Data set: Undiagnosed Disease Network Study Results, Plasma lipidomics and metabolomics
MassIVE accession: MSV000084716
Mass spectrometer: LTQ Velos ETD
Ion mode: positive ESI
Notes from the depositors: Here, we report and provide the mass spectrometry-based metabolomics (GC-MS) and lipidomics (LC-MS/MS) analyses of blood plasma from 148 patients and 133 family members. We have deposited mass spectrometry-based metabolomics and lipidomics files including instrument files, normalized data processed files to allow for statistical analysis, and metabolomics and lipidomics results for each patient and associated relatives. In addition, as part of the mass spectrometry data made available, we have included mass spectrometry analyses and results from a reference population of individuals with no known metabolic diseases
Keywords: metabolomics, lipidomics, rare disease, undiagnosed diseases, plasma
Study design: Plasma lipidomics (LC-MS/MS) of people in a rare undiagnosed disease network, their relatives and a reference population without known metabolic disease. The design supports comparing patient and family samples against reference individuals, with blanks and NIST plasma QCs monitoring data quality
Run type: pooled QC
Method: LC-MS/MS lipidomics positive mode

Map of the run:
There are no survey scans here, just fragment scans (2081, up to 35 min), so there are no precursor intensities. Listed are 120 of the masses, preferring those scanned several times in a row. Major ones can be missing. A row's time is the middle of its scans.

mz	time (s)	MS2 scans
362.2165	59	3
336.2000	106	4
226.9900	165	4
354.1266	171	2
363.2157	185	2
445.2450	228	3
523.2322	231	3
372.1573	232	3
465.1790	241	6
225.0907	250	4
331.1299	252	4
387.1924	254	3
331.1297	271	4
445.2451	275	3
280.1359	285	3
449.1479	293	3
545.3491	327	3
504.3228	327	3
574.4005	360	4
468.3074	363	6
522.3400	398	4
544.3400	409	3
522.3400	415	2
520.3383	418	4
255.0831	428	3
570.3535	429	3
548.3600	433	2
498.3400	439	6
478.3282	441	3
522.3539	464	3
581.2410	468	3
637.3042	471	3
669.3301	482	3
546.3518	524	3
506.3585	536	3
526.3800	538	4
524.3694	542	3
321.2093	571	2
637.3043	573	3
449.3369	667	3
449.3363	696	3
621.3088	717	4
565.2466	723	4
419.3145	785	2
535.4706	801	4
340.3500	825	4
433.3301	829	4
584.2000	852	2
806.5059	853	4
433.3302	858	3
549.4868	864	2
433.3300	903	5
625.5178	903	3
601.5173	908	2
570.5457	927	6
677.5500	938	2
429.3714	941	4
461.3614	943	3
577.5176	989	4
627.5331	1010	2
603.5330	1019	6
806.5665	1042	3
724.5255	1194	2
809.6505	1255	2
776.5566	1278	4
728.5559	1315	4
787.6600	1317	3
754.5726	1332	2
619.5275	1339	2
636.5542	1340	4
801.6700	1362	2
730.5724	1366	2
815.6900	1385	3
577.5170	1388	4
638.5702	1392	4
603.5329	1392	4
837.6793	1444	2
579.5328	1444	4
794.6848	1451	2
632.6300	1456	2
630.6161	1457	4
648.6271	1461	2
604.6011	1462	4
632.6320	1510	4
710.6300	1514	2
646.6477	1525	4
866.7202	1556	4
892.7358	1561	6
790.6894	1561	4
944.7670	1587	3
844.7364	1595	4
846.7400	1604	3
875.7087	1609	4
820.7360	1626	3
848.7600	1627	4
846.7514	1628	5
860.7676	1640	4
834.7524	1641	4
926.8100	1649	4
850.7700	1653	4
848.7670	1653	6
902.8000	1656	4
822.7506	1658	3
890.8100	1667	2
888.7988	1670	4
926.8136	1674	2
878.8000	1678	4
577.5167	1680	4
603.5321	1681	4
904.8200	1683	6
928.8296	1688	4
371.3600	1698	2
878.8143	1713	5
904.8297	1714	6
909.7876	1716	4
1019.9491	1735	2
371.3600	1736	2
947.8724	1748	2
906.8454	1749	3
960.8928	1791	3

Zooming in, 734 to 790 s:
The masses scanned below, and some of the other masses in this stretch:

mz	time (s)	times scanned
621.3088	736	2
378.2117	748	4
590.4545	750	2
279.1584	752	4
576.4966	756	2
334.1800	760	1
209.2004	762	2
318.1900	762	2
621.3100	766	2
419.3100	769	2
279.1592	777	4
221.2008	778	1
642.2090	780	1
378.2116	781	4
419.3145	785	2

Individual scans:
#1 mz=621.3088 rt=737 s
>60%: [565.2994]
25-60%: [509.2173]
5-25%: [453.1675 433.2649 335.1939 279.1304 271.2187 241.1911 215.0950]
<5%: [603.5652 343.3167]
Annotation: The ion is C33H51O7P2+. This scan alone may not settle the call.

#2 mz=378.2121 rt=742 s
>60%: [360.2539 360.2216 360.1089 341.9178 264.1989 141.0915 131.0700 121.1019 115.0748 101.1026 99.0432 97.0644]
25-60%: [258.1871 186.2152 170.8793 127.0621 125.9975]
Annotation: Best ion formula, uncertain: C17H32NO8+. This scan alone may not settle the call.

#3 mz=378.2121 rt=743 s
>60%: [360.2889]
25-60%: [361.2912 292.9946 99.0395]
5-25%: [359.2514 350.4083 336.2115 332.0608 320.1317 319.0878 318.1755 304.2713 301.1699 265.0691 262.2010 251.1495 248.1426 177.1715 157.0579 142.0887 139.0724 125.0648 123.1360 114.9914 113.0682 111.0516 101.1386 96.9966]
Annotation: Best ion formula, uncertain: C17H32NO8+. This scan alone may not settle the call. Much of the strong signal is not assigned to this ion.

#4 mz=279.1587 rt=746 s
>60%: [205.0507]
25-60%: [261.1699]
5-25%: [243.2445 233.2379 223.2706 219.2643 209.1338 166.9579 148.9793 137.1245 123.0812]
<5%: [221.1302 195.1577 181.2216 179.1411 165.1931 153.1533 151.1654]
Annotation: The ion is C16H23O4+. This scan alone may not settle the call. Much of the strong signal is not assigned to this ion.

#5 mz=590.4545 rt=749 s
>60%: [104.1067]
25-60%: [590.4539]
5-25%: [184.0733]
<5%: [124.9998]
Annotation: A weak lead: LPC O-24:2, C32H64NO6P, [M+H]+. Estimated probability 0.67.
Annotated peaks:
104.1067 = C5H14NO+
184.0733 = C5H15NO4P+
590.4539 = precursor

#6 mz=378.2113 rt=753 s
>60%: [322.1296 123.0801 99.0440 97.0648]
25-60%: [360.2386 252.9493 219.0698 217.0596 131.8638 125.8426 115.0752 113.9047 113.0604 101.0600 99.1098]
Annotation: Best ion formula, uncertain: C17H32NO8+. This scan alone may not settle the call.

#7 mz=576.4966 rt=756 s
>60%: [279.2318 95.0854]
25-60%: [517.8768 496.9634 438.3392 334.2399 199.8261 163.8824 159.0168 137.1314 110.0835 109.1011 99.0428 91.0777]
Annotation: Best ion formula, uncertain: C36H66NO4+.

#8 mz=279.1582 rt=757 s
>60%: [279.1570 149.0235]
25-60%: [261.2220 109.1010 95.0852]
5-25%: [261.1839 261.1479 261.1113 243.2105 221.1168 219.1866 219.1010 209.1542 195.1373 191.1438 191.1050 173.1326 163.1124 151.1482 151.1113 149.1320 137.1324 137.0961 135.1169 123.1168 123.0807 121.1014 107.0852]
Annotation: Ion C16H23O4+, likely [M+H]+ of C16H22O4; structure open. Estimated probability 0.92.
Annotated peaks:
95.0852 = C7H11+
107.0852 = C8H11+
109.1010 = C8H13+
121.1014 = C9H13+
123.0807 = C8H11O+
123.1168 = C9H15+
135.1169 = C10H15+
137.0961 = C9H13O+
137.1324 = C10H17+
149.0235 = C8H5O3+
149.1320 = C11H17+
151.1113 = C10H15O+
151.1482 = C11H19+
163.1124 = C11H15O+
173.1326 = C13H17+
191.1438 = C13H19O+ (C3H4O3 lost)
195.1373 = C12H19O2+ (C4H4O2 lost)
209.1542 = C13H21O2+ (C3H2O2 lost)
219.1010 = C13H15O3+ (C3H8O lost)
221.1168 = C13H17O3+ (C3H6O lost)
261.1479 = C16H21O3+ (H2O lost)
279.1570 = precursor

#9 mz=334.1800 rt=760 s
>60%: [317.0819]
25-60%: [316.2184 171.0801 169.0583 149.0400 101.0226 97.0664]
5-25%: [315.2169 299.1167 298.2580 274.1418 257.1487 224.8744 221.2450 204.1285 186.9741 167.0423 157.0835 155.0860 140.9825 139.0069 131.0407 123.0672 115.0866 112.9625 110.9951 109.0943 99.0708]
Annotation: Fragments with one fitting formula: 155.0860 C12H11+, 115.0866 C5H11N2O+. Formula: undetermined. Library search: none.

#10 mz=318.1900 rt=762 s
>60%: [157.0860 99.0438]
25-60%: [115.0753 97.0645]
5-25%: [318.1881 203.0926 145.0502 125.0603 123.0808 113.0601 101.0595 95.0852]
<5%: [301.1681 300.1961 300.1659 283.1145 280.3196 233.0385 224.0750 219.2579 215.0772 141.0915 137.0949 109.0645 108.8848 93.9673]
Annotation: Ion C15H28NO6+, likely [M+NH4]+ of C15H24O6; structure open. Estimated probability 0.86.
Annotated peaks:
95.0852 = C7H11+
97.0645 = C6H9O+
99.0438 = C5H7O2+
101.0595 = C5H9O2+
109.0645 = C7H9O+
113.0601 = C6H9O2+
115.0753 = C6H11O2+
123.0808 = C8H11O+
125.0603 = C7H9O2+
141.0915 = C8H13O2+
145.0502 = C6H9O4+
157.0860 = C8H13O3+
318.1881 = precursor
Candidates for C15H24O6 [M+NH4]+, with the chance of each:
0.11 CC=COC1C(C2COC(C)(C)O2)OC2OC(C)(C)OC21
0.89 other

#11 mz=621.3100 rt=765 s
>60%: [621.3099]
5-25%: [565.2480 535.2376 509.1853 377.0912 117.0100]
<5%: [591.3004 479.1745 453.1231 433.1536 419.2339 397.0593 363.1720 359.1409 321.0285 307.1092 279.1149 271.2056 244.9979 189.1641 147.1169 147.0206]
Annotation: Ion C33H51O7P2+, likely [M+H]+ of C33H50O7P2; structure open. This scan alone may not settle the call. Estimated probability 0.87.
Annotated peaks:
147.0206 = C5H8O3P+
147.1169 = C11H15+
271.2056 = C19H27O+
279.1149 = C15H20O3P+
307.1092 = C16H20O4P+
321.0285 = C11H15O7P2+
359.1409 = C20H24O4P+
363.1720 = C20H28O4P+
377.0912 = C15H23O7P2+
397.0593 = C17H19O7P2+
433.1536 = C19H31O7P2+
453.1231 = C21H27O7P2+
479.1745 = C24H33O6P2+
509.1853 = C25H35O7P2+
535.2376 = C28H41O6P2+ (C5H10O lost)
565.2480 = C29H43O7P2+ (C4H8 lost)
591.3004 = C32H49O6P2+ (CH2O lost)
621.3099 = precursor
Candidates for C33H50O7P2 [M+H]+, with the chance of each:
0.29 CC(C)(C)c1ccc(OP2OCC3(CO2)COP(=O)(Oc2ccc(C(C)(C)C)cc2C(C)(C)C)OC3)c(C(C)(C)C)c1
0.03 CC(C)(C)c1ccc(OP2(=O)OCC3(CO2)COP(=O)(c2ccc(C(C)(C)C)cc2C(C)(C)C)OC3)c(C(C)(C)C)c1 (in silico)
0.68 other

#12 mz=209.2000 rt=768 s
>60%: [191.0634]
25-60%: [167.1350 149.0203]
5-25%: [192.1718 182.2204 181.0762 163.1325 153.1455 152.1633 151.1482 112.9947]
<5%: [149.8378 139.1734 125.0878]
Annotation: Fragments with one fitting formula: 151.1482 C11H19+. Formula: undetermined. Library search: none.

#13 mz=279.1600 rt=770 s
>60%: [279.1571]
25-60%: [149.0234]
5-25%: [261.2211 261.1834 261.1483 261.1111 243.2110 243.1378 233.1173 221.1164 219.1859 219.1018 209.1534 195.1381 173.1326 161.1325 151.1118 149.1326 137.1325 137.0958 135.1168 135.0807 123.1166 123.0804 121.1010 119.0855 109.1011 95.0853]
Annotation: Fragments with one fitting formula: 173.1326 C13H17+, 161.1325 C12H17+, 151.1118 C10H15O+, 149.1326 C11H17+, 137.1325 C10H17+, 137.0958 C9H13O+, 135.1168 C10H15+, 135.0807 C9H11O+, 123.1166 C9H15+, 123.0804 C8H11O+, 121.1010 C9H13+, 119.0855 C9H11+, 109.1011 C8H13+, 95.0853 C7H11+. Formula: undetermined. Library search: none.

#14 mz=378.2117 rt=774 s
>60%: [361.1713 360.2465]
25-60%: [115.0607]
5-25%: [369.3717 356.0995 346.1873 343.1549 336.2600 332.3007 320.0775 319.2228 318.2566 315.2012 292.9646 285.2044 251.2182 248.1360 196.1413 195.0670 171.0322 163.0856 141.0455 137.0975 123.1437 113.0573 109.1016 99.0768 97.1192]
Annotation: Neutral losses: CH4O to 346.1873. Fragments with one fitting formula: 109.1016 C8H13+. Formula: undetermined. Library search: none.

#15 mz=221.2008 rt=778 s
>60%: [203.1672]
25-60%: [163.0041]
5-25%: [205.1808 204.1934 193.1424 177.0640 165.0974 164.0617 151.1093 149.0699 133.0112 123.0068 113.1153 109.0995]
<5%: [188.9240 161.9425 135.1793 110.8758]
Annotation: Best ion formula, uncertain: C14H25N2+. Much of the strong signal is not assigned to this ion.

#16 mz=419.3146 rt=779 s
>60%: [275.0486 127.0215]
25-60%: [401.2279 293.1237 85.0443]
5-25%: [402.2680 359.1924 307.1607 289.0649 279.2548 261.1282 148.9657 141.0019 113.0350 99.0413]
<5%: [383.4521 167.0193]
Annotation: Best ion formula, uncertain: C26H43O4+. This scan alone may not settle the call. Much of the strong signal is not assigned to this ion.

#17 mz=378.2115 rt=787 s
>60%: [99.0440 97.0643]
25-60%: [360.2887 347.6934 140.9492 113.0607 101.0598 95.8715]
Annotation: Best ion formula, uncertain: C17H32NO8+. This scan alone may not settle the call. Estimated probability 0.72.
Annotated peaks:
97.0643 = C6H9O+
99.0440 = C5H7O2+
101.0598 = C5H9O2+

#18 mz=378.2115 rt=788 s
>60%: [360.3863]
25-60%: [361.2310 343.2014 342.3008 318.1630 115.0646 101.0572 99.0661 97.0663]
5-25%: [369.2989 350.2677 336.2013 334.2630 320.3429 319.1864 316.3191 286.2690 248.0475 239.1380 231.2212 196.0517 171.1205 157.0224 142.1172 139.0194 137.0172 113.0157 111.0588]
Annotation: Best ion formula, uncertain: C17H32NO8+. This scan alone may not settle the call. Much of the strong signal is not assigned to this ion.

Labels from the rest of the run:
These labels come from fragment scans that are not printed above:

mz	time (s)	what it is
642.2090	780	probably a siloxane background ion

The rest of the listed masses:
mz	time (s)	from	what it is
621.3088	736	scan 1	probably C33H51O7P2+
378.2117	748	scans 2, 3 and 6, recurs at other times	tentatively C17H32NO8+ (perhaps background, or a peak's tail)
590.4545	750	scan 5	tentatively LPC O-24:2, C32H64NO6P [M+H]+
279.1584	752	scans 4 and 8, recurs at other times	probably C16H22O4 [M+H]+ (perhaps background, or a peak's tail)
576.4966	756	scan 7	tentatively C36H66NO4+
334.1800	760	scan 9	unknown
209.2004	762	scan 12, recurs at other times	unknown (perhaps background, or a peak's tail)
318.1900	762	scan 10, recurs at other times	probably C15H24O6 [M+NH4]+ (perhaps background, or a peak's tail)
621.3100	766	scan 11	probably C33H50O7P2 [M+H]+
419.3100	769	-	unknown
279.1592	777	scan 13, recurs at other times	unknown (perhaps background, or a peak's tail)
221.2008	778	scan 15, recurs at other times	tentatively C14H25N2+ (the spectrum may be mixed) (perhaps background, or a peak's tail)
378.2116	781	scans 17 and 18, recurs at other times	tentatively C17H32NO8+ (perhaps background, or a peak's tail)
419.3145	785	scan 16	tentatively C26H43O4+ (the spectrum may be mixed)